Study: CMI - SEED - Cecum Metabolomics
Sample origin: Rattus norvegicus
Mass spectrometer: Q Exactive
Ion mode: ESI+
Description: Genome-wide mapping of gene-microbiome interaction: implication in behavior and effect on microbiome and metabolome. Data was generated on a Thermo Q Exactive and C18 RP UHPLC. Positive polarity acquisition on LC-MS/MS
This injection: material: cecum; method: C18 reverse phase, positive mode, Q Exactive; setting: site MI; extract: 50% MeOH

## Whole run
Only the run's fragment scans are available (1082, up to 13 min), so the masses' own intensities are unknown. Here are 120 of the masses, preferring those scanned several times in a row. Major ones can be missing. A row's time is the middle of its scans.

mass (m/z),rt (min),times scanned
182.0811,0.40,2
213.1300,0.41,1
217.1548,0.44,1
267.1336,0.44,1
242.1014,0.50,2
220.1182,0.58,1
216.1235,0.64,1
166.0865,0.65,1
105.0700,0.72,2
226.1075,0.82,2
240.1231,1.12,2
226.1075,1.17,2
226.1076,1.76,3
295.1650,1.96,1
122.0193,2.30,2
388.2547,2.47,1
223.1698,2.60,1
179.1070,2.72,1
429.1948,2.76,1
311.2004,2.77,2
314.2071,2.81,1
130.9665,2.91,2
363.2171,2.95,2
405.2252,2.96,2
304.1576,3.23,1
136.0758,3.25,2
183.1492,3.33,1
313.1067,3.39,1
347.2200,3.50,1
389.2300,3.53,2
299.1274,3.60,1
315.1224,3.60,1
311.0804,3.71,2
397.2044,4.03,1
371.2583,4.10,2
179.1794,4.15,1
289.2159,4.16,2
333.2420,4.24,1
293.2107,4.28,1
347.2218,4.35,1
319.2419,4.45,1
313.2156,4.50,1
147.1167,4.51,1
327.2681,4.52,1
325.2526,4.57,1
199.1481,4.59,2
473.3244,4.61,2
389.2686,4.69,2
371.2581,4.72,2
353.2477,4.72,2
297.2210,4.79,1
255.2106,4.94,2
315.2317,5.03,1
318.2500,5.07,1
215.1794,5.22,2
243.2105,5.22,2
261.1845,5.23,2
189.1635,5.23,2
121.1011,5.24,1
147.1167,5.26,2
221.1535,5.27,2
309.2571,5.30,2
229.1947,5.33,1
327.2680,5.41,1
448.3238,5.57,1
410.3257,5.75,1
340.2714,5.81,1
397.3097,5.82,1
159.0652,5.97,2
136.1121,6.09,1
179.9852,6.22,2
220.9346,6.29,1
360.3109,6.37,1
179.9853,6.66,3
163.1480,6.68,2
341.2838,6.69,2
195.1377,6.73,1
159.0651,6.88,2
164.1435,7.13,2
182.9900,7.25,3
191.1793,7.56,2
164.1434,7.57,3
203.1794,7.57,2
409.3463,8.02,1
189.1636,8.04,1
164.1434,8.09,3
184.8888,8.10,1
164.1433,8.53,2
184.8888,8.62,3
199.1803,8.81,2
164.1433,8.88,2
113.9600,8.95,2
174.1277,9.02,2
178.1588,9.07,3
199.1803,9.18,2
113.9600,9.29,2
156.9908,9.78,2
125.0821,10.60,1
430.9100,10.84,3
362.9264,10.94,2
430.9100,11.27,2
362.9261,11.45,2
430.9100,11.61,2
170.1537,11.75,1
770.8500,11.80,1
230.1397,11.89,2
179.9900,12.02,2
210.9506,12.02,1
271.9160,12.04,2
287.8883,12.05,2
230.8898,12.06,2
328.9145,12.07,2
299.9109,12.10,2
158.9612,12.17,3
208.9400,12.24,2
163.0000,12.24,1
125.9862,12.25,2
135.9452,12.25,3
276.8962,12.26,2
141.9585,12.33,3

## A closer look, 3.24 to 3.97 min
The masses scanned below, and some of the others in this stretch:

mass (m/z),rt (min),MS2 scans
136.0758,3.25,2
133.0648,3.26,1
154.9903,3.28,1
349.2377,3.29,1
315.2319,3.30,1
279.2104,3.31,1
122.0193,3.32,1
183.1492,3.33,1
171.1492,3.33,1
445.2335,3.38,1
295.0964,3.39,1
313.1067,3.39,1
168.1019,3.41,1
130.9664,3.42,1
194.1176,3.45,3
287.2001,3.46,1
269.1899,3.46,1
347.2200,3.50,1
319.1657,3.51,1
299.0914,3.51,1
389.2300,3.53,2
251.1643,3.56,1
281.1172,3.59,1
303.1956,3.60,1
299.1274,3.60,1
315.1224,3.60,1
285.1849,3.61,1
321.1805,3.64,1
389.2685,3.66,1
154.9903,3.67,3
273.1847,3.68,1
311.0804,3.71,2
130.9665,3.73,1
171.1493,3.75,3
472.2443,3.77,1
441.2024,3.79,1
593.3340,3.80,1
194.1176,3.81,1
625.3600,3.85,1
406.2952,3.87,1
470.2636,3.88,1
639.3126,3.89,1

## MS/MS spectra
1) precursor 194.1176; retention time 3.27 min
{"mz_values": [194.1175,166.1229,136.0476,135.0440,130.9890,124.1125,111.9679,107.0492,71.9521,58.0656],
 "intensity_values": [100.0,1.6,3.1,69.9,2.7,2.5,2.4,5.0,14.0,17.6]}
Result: [M]+ of C11H16NO2; best candidate, uncertain: (4-carboxyphenyl)methyl-trimethylazanium, C[N+](C)(C)Cc1ccc(C(=O)O)cc1.
Assigned peaks: 194.1175 C11H16NO2+ (precursor); 135.0440 C8H7O2+ loss of C3H9N; 107.0492 C7H7O+ loss of C4H9NO; 58.0656 C3H8N+
Possible structures for C11H16NO2 [M]+ (probability): (4-carboxyphenyl)methyl-trimethylazanium, C[N+](C)(C)Cc1ccc(C(=O)O)cc1 (56%); (3-carboxyphenyl)methyl-trimethylazanium, C[N+](C)(C)Cc1cccc(C(=O)O)c1 (6%); something else (38%)

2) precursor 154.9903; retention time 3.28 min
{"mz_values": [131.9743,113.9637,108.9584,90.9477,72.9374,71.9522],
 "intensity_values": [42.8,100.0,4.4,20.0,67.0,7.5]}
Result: Reads as inorganic or metal-containing ion.

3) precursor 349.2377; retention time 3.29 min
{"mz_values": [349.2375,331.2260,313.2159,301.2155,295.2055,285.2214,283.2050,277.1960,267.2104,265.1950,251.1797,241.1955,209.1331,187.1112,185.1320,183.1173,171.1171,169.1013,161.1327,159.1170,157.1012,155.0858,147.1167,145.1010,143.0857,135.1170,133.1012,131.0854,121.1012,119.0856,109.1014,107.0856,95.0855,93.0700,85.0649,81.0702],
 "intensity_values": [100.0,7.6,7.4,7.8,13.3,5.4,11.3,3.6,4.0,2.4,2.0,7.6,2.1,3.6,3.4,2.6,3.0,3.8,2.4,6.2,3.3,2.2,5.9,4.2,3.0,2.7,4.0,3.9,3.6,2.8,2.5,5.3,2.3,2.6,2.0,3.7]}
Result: [M+H]+ of C21H32O4; best candidate, uncertain: Alfadolone, CC12CC(=O)C3C(CCC4CC(O)CCC43C)C1CCC2C(=O)CO. Likely class: Steroids and steroid derivatives.
Assigned peaks: 349.2375 C21H33O4+ (precursor); 331.2260 C21H31O3+ loss of H2O; 313.2159 C21H29O2+ loss of 2 H2O; 301.2155 C20H29O2+ loss of CH4O2; 295.2055 C21H27O+ loss of 3 H2O; 285.2214 C20H29O+ loss of CH2O2 + H2O; 283.2050 C20H27O+; 277.1960 C21H25+; 267.2104 C20H27+; 265.1950 C20H25+; 251.1797 C19H23+; 241.1955 C18H25+; 187.1112 C13H15O+; 185.1320 C14H17+; 183.1173 C14H15+; 171.1171 C13H15+; 169.1013 C13H13+; 161.1327 C12H17+; 159.1170 C12H15+; 157.1012 C12H13+; 155.0858 C12H11+; 147.1167 C11H15+; 145.1010 C11H13+; 143.0857 C11H11+; 135.1170 C10H15+; 133.1012 C10H13+; 131.0854 C10H11+; 121.1012 C9H13+; 119.0856 C9H11+; 109.1014 C8H13+; 107.0856 C8H11+; 95.0855 C7H11+; 93.0700 C7H9+; 85.0649 C5H9O+; 81.0702 C6H9+
Possible structures for C21H32O4 [M+H]+ (probability): Alfadolone, CC12CC(=O)C3C(CCC4CC(O)CCC43C)C1CCC2C(=O)CO (61%); CC(=O)C1(O)CCC2C3CCC4CC(O)CCC4(C)C3C(=O)CC21C (7%); CC12CCCCC1CCC1C2C2CC3(C(O)O2)C(C(=O)CO)CCC13 (5%); CC12CCC(O)CC1CCC1C2C(=O)CC2(C)C1CCC(=O)C2(C)O (4%); something else (23%)

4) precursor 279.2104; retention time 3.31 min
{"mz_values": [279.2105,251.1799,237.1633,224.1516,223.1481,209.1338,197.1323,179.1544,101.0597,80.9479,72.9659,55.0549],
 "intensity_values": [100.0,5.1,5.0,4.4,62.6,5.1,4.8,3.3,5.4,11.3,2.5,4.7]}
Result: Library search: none. Ranked ion formulas (unconfirmed): C21H27+, score 0.87. Assuming C21H27+: peaks explained: 251.1799 C19H23+, 237.1633 C18H21+, 223.1481 C17H19+, 197.1323 C15H17+, 55.0549 C4H7+. Mass differences fit C4H8 to 223.1481.

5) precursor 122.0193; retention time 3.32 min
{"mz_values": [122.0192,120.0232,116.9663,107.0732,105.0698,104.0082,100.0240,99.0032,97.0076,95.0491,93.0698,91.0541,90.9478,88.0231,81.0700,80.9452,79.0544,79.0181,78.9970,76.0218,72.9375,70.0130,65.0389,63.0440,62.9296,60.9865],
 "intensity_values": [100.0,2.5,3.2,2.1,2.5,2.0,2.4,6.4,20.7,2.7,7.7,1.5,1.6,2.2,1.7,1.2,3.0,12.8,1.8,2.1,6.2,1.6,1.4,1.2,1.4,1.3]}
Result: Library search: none. No formula scored well.

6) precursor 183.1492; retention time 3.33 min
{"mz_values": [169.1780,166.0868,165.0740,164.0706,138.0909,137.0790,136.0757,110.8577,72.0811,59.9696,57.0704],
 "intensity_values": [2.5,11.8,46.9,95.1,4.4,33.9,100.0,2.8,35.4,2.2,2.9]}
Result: The ion is C10H19N2O+. Much of the strong signal is not assigned to this ion.

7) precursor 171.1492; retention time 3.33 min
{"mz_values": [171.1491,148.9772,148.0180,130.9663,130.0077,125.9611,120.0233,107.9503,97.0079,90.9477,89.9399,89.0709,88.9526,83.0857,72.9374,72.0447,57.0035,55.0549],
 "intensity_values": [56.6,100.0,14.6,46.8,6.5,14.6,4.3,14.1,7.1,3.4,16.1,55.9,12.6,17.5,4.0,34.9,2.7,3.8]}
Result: Ion formula probably C9H19N2O+. Much of the strong signal is not assigned to this ion.

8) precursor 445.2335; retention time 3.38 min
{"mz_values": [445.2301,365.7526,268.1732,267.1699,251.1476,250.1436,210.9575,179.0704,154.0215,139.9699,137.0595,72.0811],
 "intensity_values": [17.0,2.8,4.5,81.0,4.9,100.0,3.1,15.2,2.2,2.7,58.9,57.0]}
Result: [M+H]+ of C24H32N2O6; best candidate, uncertain: JBIR-94, COc1cc(CCC(=O)NCCCCNC(=O)CCc2ccc(O)c(OC)c2)ccc1O. Likely class: Phenols.
Assigned peaks: 445.2301 C24H33N2O6+ (precursor); 267.1699 C14H23N2O3+; 250.1436 C14H20NO3+; 179.0704 C10H11O3+; 137.0595 C8H9O2+; 72.0811 C4H10N+
Possible structures for C24H32N2O6 [M+H]+ (probability): JBIR-94, COc1cc(CCC(=O)NCCCCNC(=O)CCc2ccc(O)c(OC)c2)ccc1O (70%); something else (30%)

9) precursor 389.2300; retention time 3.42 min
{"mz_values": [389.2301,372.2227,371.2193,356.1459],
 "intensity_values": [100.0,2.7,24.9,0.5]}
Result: Ion C21H34NaO5+, likely [M+Na]+ of C21H34O5; structure open.
Assigned peaks: 389.2301 C21H34NaO5+ (precursor); 371.2193 C21H32NaO4+ loss of H2O
Possible structures for C21H34O5 [M+Na]+ (probability): Arbaprostil, CCCCCC(C)(O)C=CC1C(O)CC(=O)C1CC=CCCCC(=O)O (44%); 15(R)-15-methyl Prostaglandin D2, CCCCCC(C)(O)C=CC1C(=O)CC(O)C1CC=CCCCC(=O)O (8%); CCCCC(C)C(O)C=CC1C(O)CC(=O)C1CC=CCCCC(=O)O (5%); something else (43%)

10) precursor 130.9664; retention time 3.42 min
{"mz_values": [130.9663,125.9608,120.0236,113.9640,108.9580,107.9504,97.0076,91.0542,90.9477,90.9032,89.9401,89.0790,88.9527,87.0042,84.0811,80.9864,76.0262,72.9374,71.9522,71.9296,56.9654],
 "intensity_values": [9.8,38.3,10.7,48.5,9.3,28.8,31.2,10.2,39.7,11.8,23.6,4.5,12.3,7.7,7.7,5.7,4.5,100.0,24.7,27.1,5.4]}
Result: Reads as inorganic or metal-containing ion.

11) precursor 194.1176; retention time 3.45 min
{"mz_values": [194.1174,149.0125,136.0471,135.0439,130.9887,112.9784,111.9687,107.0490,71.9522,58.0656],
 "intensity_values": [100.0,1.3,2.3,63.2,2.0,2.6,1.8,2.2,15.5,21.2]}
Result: Ion C11H16NO2+, likely [M]+ of C11H16NO2; structure open.
Assigned peaks: 194.1174 C11H16NO2+ (precursor); 135.0439 C8H7O2+ loss of C3H9N; 58.0656 C3H8N+
Possible structures for C11H16NO2 [M]+ (probability): (4-carboxyphenyl)methyl-trimethylazanium, C[N+](C)(C)Cc1ccc(C(=O)O)cc1 (48%); (3-carboxyphenyl)methyl-trimethylazanium, C[N+](C)(C)Cc1cccc(C(=O)O)c1 (3%); something else (49%)

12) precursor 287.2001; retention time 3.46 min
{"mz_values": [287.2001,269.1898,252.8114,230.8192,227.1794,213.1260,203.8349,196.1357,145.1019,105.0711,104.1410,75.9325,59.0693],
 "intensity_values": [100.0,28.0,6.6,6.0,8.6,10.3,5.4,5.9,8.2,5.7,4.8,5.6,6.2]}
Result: Ion C19H27O2+, likely [M+H]+ of C19H26O2; structure open.

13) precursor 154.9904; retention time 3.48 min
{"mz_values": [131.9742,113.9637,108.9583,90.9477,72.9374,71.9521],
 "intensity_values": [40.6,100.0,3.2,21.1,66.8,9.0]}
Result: Reads as inorganic or metal-containing ion.

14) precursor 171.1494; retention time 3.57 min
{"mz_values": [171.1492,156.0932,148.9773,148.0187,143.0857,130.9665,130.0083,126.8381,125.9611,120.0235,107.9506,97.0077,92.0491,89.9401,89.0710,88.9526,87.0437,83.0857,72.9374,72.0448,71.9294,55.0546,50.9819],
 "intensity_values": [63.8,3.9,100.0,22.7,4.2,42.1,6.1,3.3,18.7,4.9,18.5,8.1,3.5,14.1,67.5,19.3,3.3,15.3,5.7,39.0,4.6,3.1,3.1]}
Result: Ion formula probably C9H19N2O+. Much of the strong signal is not assigned to this ion.

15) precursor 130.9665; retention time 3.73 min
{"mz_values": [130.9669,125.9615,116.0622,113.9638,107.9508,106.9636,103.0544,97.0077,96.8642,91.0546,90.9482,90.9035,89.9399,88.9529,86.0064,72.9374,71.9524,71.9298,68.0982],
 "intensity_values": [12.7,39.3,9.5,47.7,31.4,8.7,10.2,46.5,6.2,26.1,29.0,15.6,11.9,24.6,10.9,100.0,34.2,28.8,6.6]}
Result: Reads as inorganic or metal-containing ion.

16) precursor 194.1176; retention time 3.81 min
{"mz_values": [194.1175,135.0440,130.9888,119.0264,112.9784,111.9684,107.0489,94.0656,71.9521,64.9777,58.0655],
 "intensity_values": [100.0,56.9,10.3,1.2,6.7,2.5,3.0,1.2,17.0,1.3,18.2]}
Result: Ion C11H16NO2+, likely [M]+ of C11H16NO2; structure open.
Assigned peaks: 194.1175 C11H16NO2+ (precursor); 135.0440 C8H7O2+ loss of C3H9N; 107.0489 C7H7O+ loss of C4H9NO; 58.0655 C3H8N+
Possible structures for C11H16NO2 [M]+ (probability): (4-carboxyphenyl)methyl-trimethylazanium, C[N+](C)(C)Cc1ccc(C(=O)O)cc1 (48%); (3-carboxyphenyl)methyl-trimethylazanium, C[N+](C)(C)Cc1cccc(C(=O)O)c1 (3%); something else (49%)

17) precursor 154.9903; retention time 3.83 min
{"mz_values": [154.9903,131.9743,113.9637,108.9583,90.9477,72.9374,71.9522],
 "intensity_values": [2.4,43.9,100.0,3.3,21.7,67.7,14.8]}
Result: Reads as inorganic or metal-containing ion.

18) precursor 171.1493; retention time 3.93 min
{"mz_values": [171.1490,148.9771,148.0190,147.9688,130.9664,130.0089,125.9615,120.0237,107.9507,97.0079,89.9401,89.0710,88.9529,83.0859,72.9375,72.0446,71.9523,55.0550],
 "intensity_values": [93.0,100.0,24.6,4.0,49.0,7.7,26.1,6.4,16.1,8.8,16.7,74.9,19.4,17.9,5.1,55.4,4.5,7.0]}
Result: Ion formula probably C9H19N2O+.

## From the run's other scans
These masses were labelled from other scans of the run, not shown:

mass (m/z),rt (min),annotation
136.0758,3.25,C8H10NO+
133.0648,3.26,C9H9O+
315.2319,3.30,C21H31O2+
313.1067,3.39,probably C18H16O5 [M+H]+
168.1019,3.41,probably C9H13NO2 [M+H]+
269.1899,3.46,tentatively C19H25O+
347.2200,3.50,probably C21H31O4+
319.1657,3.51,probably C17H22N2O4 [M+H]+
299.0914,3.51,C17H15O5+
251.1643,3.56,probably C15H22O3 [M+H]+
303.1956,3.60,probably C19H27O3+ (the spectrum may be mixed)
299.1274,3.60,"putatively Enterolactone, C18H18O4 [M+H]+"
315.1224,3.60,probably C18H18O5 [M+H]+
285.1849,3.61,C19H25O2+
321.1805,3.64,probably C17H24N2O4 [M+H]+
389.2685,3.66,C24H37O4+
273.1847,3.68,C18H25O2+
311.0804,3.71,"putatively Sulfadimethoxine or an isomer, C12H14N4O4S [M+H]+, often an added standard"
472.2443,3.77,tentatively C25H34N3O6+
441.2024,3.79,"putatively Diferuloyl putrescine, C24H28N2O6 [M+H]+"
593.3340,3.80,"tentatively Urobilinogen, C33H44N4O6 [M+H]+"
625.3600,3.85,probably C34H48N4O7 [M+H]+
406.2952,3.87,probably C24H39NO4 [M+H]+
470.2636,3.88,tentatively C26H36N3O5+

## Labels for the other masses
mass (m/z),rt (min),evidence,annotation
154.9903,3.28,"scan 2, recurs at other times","probably an inorganic or metal-containing ion (perhaps background, or a peak's tail)"
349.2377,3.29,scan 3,"tentatively Alfadolone, C21H32O4 [M+H]+"
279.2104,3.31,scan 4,unlabelled
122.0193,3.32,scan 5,unlabelled
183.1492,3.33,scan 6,probably C10H19N2O+ (the spectrum may be mixed)
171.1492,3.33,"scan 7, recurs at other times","tentatively C9H19N2O+ (the spectrum may be mixed) (perhaps background, or a peak's tail)"
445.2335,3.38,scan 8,"tentatively JBIR-94, C24H32N2O6 [M+H]+"
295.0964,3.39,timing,probably [M+H-H2O]+ of the molecule that gives 313.1067 (C18H16O5)
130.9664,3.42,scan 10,probably an inorganic or metal-containing ion
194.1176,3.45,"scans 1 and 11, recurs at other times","tentatively (4-carboxyphenyl)methyl-trimethylazanium, C11H16NO2 [M]+, usually a lab contaminant (perhaps background, or a peak's tail)"
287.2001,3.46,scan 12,probably C19H26O2 [M+H]+
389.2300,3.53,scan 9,probably C21H34O5 [M+Na]+
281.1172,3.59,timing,probably [M+H-H2O]+ of the molecule that gives 299.1274 (putatively Enterolactone)
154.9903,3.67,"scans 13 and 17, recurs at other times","probably an inorganic or metal-containing ion (perhaps background, or a peak's tail)"
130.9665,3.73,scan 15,probably an inorganic or metal-containing ion
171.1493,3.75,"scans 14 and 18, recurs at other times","tentatively C9H19N2O+ (the spectrum may be mixed) (perhaps background, or a peak's tail)"
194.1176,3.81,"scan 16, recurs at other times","probably C11H16NO2 [M]+ (perhaps background, or a peak's tail)"
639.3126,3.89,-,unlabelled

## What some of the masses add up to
- At 3.39 min, 2 masses probably come from one molecule, C18H16O5: 313.1067 [M+H]+ and 295.0964 [M+H-H2O]+.
- At 3.60 min, 2 masses probably come from one molecule, putatively Enterolactone (C18H18O4): 299.1274 [M+H]+ and 281.1172 [M+H-H2O]+.